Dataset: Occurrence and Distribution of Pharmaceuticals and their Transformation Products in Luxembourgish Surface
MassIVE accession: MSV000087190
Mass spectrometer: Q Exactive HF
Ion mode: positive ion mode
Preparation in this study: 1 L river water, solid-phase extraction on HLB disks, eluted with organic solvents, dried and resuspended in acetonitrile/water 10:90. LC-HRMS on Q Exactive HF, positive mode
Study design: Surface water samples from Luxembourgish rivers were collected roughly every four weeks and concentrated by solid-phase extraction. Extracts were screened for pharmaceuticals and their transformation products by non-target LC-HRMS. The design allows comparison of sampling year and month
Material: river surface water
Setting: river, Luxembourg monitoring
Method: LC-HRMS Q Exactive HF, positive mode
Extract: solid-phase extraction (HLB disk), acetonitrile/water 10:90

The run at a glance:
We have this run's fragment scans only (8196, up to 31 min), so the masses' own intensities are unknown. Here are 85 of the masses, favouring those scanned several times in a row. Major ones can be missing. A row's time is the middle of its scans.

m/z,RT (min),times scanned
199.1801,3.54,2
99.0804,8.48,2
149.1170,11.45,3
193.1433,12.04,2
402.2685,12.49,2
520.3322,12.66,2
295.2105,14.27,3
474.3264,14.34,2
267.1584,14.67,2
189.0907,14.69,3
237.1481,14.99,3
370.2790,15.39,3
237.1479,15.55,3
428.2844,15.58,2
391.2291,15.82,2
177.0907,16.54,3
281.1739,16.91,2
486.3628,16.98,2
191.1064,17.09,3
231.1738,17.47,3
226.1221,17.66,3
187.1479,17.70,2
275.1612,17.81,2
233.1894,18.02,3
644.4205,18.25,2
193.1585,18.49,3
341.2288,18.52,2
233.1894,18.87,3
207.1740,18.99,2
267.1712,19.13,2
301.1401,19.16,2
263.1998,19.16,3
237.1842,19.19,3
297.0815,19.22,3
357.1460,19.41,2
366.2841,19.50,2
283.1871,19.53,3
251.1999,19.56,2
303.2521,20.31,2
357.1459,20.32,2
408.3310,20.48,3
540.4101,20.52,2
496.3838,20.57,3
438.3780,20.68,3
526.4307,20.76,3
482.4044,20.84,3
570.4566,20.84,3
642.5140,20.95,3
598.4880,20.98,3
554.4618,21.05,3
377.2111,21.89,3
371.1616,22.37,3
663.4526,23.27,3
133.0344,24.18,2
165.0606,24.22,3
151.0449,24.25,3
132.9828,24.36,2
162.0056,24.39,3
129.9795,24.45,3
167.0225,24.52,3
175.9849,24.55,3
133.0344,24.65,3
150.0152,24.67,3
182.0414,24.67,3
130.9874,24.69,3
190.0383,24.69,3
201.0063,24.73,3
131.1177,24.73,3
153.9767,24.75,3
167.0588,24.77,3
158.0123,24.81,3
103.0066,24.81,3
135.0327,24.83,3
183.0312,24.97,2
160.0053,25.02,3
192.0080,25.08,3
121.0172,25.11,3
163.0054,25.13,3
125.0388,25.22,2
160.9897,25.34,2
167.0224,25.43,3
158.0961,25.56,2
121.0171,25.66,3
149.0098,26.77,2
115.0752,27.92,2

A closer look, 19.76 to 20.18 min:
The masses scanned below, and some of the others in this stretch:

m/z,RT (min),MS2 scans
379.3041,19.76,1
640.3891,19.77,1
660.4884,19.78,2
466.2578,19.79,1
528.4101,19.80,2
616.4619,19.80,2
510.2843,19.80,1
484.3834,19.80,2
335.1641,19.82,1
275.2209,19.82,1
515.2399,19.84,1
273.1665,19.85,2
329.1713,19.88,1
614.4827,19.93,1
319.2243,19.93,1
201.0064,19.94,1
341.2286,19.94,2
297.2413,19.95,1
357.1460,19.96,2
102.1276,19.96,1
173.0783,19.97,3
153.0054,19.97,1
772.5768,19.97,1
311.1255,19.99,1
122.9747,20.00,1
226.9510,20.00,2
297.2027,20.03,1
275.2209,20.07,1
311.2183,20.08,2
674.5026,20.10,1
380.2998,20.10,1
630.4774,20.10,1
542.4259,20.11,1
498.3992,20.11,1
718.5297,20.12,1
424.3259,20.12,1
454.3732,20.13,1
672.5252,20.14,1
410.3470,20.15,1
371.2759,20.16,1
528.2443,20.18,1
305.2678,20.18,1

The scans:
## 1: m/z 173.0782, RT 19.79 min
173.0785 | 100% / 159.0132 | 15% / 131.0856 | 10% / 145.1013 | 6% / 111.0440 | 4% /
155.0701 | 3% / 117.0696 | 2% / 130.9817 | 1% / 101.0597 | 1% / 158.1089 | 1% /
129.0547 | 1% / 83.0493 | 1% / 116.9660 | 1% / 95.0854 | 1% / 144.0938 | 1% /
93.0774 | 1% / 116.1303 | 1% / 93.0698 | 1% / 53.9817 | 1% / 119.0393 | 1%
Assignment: Ion formula C6H14NaO4+; adduct and structure open. Another ion of the same compound would help confirm this.

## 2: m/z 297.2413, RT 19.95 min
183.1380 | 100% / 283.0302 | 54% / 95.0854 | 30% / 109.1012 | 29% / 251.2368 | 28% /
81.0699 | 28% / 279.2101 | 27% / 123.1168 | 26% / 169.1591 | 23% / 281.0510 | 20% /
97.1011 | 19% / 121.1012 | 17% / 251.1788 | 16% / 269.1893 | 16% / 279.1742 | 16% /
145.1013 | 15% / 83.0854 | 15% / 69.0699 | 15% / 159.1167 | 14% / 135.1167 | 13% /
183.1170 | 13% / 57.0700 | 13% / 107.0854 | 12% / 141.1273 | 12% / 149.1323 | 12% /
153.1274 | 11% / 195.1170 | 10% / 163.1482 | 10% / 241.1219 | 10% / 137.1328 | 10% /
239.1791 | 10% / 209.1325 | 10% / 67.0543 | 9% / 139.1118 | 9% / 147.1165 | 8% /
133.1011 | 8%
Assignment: Ion formula C18H33O3+; adduct and structure open. Confidence 0.96.
Peaks:
- 251.2368: C17H31O+ loss of CH2O2
- 183.1380: C11H19O2+ loss of C7H14O
- 169.1591: C11H21O+ loss of C7H12O2
- 163.1482: C12H19+ loss of C6H14O3
- 159.1167: C12H15+
- 153.1274: C10H17O+ loss of C8H16O2
- 149.1323: C11H17+ loss of C7H16O3
- 147.1165: C11H15+
- 145.1013: C11H13+
- 141.1273: C9H17O+ loss of C9H16O2
- 139.1118: C9H15O+ loss of C9H18O2
- 137.1328: C10H17+ loss of C8H16O3
- 135.1167: C10H15+ loss of C8H18O3
- 133.1011: C10H13+
- 123.1168: C9H15+ loss of C9H18O3
- 121.1012: C9H13+ loss of C9H20O3
- 109.1012: C8H13+ loss of C10H20O3
- 107.0854: C8H11+ loss of C10H22O3
- 97.1011: C7H13+
- 95.0854: C7H11+
- 83.0854: C6H11+
- 81.0699: C6H9+
- 69.0699: C5H9+
- 67.0543: C5H7+
- 57.0700: C4H9+

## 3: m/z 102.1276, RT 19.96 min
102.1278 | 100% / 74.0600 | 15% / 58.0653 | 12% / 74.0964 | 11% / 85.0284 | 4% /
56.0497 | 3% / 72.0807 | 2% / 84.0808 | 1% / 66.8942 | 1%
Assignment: Ion formula C6H16N+; adduct and structure open. Confidence 1.00. Class: Organonitrogen compounds.
Peaks:
- 102.1278: C6H16N+ precursor
- 74.0964: C4H12N+ loss of C2H4
- 72.0807: C4H10N+ loss of C2H6
- 58.0653: C3H8N+ loss of C3H8

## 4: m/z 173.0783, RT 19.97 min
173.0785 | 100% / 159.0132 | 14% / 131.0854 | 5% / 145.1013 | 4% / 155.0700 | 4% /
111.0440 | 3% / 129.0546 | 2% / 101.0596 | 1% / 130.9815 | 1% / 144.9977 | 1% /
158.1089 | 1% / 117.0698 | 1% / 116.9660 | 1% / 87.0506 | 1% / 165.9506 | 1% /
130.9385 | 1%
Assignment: Tentative composition C6H14NaO4+. Another ion of the same compound would help confirm this.

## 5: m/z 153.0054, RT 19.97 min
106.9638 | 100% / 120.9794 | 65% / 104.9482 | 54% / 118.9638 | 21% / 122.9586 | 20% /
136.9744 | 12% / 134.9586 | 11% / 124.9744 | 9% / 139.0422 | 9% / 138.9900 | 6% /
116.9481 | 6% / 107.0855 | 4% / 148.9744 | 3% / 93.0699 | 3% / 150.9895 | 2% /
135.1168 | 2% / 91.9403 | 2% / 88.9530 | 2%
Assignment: Reads as inorganic or metal-containing ion. Confidence 0.80.

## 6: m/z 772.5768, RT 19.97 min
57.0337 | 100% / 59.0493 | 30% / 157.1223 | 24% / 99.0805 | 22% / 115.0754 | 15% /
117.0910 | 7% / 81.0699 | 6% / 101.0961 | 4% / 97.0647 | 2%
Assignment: Likely formula C39H78O13 ([M+NH4]+, ion C39H82NO13+). Confidence 0.82.
Peaks:
- 157.1223: C9H17O2+
- 117.0910: C6H13O2+
- 115.0754: C6H11O2+
- 99.0805: C6H11O+
- 81.0699: C6H9+
- 59.0493: C3H7O+
- 57.0337: C3H5O+
Ranked candidates for C39H78O13 [M+NH4]+:
- C=CCOCC(C)OCC(C)OCC(C)OCC(C)OCC(C)OCC(C)OCC(C)OCC(C)OCC(C)OCC(C)OCC(C)OCC(C)O (in silico), p=13%
- C=CCOC(C)COC(C)COC(C)COC(C)COC(C)COC(C)COC(C)COC(C)COC(C)COC(C)COC(C)COC(C)CO (in silico), p=6%
- none of these, p=81%

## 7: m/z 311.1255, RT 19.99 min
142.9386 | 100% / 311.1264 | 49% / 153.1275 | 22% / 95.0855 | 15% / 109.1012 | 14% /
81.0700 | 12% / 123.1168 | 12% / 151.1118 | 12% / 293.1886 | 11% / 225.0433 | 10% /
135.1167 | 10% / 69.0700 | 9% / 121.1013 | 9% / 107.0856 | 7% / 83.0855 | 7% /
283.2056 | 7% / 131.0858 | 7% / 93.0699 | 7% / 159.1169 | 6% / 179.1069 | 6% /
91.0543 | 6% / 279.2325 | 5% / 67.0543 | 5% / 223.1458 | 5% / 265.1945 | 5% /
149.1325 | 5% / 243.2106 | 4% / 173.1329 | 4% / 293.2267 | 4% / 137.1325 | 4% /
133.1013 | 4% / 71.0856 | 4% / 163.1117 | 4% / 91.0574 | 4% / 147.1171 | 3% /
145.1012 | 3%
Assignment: Tentative composition C14H19N2O6+. This spectrum alone may not be enough to confirm it.

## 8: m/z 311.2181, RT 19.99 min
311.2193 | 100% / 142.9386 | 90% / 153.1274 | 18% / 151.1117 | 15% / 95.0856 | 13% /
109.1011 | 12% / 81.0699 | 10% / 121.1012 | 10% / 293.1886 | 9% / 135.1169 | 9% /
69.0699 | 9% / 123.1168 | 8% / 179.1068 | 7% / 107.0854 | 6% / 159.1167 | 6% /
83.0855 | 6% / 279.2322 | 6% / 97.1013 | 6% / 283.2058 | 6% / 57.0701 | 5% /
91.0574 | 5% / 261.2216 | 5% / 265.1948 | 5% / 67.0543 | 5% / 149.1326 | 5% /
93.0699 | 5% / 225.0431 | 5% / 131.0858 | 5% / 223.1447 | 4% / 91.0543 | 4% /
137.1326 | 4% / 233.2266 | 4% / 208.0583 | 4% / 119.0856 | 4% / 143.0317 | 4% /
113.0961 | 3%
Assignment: Tentative composition C16H32NaO4+. This spectrum alone may not be enough to confirm it.

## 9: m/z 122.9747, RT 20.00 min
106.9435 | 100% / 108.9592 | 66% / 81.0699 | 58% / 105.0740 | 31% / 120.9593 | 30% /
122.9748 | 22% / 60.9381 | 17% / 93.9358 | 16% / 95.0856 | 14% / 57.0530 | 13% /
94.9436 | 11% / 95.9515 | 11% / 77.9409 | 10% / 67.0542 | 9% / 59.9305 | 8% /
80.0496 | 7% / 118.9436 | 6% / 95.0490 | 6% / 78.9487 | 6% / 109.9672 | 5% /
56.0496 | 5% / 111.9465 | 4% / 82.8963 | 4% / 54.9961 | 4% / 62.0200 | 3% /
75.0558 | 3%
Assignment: Reads as inorganic or metal-containing ion. Confidence 0.80.

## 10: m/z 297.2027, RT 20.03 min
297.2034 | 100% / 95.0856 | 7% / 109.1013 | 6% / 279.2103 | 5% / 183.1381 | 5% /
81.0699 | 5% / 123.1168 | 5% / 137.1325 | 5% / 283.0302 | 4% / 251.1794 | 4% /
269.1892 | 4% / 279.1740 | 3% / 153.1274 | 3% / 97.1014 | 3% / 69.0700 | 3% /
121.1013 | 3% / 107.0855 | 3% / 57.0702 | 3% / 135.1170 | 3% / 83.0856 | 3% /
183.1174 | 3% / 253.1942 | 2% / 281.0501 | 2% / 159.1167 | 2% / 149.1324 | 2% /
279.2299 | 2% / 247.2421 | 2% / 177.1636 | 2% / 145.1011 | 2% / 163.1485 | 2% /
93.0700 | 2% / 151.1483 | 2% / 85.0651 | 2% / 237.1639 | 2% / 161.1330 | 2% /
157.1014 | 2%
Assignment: By mass alone: 97.1014 C7H13+, 95.0856 C7H11+, 93.0700 C7H9+, 85.0651 C5H9O+, 83.0856 C6H11+, 81.0699 C6H9+, 69.0700 C5H9+, 57.0702 C4H9+.

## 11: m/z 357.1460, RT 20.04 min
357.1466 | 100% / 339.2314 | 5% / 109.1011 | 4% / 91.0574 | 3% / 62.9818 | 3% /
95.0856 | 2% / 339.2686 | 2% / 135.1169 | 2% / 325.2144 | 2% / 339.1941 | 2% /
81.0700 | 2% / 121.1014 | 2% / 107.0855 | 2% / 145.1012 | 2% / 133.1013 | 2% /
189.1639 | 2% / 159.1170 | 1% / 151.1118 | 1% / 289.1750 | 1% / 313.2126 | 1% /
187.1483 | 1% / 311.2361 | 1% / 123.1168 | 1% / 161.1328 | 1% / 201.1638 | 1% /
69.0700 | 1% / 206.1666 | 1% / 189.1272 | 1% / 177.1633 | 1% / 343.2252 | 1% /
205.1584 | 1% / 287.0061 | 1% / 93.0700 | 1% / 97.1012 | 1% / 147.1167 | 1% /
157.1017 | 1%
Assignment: By mass alone: 161.1328 C12H17+, 159.1170 C12H15+, 157.1017 C12H13+, 151.1118 C10H15O+, 147.1167 C11H15+, 145.1012 C11H13+, 135.1169 C10H15+, 133.1013 C10H13+, 123.1168 C9H15+, 121.1014 C9H13+, 109.1011 C8H13+, 107.0855 C8H11+, 97.1012 C7H13+, 95.0856 C7H11+, 93.0700 C7H9+, 81.0700 C6H9+, 69.0700 C5H9+.

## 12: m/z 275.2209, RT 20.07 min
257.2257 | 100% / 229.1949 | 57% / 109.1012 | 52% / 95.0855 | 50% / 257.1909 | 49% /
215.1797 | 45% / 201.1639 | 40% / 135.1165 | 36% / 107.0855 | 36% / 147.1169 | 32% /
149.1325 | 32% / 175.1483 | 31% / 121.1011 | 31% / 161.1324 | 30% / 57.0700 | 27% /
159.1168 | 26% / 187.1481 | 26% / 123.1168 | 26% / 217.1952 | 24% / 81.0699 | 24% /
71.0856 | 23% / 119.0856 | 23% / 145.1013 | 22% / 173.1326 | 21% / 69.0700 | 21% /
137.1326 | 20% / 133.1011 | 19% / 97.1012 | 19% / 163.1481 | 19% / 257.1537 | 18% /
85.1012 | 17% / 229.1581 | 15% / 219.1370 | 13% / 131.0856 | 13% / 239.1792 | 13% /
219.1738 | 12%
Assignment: By mass alone: 97.1012 C7H13+, 85.1012 C6H13+, 71.0856 C5H11+, 69.0700 C5H9+, 57.0700 C4H9+.

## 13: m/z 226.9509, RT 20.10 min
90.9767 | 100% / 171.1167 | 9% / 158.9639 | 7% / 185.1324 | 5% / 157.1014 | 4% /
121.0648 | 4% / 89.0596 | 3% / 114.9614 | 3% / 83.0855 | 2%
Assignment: Reads as salt cluster ion. Confidence 0.97.

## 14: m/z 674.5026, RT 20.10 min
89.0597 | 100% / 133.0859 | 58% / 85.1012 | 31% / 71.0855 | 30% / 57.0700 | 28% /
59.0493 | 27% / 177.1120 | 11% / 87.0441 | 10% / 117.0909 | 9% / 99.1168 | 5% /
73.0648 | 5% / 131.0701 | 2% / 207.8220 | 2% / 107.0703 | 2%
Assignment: [M+NH4]+ of C33H68O12; a weak lead is CCCCCCCCCCCOCCOCCOCCOCCOCCOCCOCCOCCOCCOCCOCCO or something close to it. Confidence 0.65.
Peaks:
- 177.1120: C8H17O4+
- 133.0859: C6H13O3+
- 117.0909: C6H13O2+
- 99.1168: C7H15+
- 89.0597: C4H9O2+
- 87.0441: C4H7O2+
- 85.1012: C6H13+
- 73.0648: C4H9O+
- 71.0855: C5H11+
- 59.0493: C3H7O+
- 57.0700: C4H9+

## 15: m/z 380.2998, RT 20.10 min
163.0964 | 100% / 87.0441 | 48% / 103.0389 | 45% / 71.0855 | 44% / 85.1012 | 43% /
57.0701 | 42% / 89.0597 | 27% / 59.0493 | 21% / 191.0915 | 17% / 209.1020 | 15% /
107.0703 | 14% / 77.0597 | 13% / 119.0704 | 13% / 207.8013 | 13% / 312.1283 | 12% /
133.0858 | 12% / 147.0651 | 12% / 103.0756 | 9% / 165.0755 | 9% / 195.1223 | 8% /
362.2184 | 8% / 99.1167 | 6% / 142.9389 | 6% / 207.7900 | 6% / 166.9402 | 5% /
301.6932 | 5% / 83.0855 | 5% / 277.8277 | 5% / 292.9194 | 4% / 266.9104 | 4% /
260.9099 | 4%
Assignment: Likely formula C19H38O6 ([M+NH4]+, ion C19H42NO6+). Confidence 0.94. Class: Carboxylic acids and derivatives.
Peaks:
- 209.1020: C8H17O6+ loss of C11H25N
- 195.1223: C8H19O5+ loss of C11H23NO
- 191.0915: C8H15O5+
- 165.0755: C6H13O5+
- 163.0964: C7H15O4+
- 147.0651: C6H11O4+
- 133.0858: C6H13O3+
- 119.0704: C5H11O3+
- 107.0703: C4H11O3+
- 103.0756: C5H11O2+
- 103.0389: C4H7O3+
- 99.1167: C7H15+
- 89.0597: C4H9O2+
- 87.0441: C4H7O2+
- 85.1012: C6H13+
- 83.0855: C6H11+
- 77.0597: C3H9O2+
- 71.0855: C5H11+
- 59.0493: C3H7O+
- 57.0701: C4H9+
Ranked candidates for C19H38O6 [M+NH4]+:
- 2-[2-[2-(2-undecoxyethoxy)ethoxy]ethoxy]acetic acid, CCCCCCCCCCCOCCOCCOCCOCC(=O)O, p=41%
- none of these, p=59%

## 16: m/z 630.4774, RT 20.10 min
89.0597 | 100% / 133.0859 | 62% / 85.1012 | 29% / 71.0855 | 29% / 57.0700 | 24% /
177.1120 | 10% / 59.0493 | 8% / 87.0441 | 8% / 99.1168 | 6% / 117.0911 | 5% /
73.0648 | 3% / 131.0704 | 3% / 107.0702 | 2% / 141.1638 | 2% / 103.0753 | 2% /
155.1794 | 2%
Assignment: [M+NH4]+ of C31H64O11; a weak lead is CCCCCCCCCCCOCCOCCOCCOCCOCCOCCOCCOCCOCCOCCO or something close to it. Confidence 0.61. Class: Organooxygen compounds.
Peaks:
- 177.1120: C8H17O4+
- 133.0859: C6H13O3+
- 117.0911: C6H13O2+
- 99.1168: C7H15+
- 89.0597: C4H9O2+
- 87.0441: C4H7O2+
- 85.1012: C6H13+
- 71.0855: C5H11+
- 59.0493: C3H7O+
- 57.0700: C4H9+

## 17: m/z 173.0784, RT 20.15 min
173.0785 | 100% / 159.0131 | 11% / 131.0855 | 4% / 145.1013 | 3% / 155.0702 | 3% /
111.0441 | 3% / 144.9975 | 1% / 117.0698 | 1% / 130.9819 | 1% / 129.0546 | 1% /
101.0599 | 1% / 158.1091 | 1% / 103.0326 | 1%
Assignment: Tentative composition C6H14NaO4+. Another ion of the same compound would help confirm this.

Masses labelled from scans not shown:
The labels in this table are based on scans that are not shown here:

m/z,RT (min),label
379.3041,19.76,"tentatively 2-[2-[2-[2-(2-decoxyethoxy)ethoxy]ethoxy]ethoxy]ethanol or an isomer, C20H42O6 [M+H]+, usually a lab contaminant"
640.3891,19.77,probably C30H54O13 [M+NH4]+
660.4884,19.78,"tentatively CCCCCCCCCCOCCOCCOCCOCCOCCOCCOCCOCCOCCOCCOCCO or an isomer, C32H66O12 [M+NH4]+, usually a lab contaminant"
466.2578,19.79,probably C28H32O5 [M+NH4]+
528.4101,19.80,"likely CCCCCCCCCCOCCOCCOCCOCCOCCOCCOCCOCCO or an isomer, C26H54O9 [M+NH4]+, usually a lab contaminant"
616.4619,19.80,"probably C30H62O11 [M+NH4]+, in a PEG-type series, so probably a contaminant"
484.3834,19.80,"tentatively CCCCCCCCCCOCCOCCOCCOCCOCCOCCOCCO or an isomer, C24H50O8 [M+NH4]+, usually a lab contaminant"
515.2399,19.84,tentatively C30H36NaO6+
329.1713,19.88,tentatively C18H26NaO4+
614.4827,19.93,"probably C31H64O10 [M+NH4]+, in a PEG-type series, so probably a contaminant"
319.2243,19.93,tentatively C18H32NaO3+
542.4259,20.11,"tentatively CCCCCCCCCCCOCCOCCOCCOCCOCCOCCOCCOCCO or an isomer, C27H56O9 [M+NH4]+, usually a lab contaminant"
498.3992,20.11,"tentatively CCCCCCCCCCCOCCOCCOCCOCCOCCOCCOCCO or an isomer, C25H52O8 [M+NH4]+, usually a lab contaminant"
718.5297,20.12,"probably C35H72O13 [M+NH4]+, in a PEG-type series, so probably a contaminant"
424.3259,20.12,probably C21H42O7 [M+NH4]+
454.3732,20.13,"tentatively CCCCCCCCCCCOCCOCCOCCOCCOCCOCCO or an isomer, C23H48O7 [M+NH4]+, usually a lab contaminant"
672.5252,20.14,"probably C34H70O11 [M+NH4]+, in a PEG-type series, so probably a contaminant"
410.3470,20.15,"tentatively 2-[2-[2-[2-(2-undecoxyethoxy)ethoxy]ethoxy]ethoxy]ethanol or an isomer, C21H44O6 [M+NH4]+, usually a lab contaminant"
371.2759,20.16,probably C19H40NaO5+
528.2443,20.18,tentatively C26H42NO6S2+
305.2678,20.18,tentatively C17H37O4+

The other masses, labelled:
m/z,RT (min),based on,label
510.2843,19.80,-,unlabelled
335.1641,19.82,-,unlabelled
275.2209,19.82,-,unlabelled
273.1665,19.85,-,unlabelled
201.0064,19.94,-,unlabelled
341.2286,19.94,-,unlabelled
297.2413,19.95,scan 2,C18H33O3+
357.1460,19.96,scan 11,unlabelled
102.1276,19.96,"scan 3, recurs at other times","C6H16N+ (perhaps background, or a peak's tail)"
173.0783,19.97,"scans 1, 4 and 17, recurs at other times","probably C6H14NaO4+ (perhaps background, or a peak's tail)"
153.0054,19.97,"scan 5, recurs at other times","probably an inorganic or metal-containing ion (perhaps background, or a peak's tail)"
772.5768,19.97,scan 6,probably C39H78O13 [M+NH4]+
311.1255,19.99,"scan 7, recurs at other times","tentatively C14H19N2O6+ (perhaps background, or a peak's tail)"
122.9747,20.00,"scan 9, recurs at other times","probably an inorganic or metal-containing ion (perhaps background, or a peak's tail)"
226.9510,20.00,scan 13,probably a salt cluster ion
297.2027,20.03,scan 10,unlabelled
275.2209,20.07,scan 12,unlabelled
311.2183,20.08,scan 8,tentatively C16H32NaO4+
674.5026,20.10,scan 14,"tentatively CCCCCCCCCCCOCCOCCOCCOCCOCCOCCOCCOCCOCCOCCOCCO or an isomer, C33H68O12 [M+NH4]+, usually a lab contaminant"
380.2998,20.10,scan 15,probably C19H38O6 [M+NH4]+
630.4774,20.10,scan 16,"tentatively CCCCCCCCCCCOCCOCCOCCOCCOCCOCCOCCOCCOCCOCCO or an isomer, C31H64O11 [M+NH4]+, usually a lab contaminant"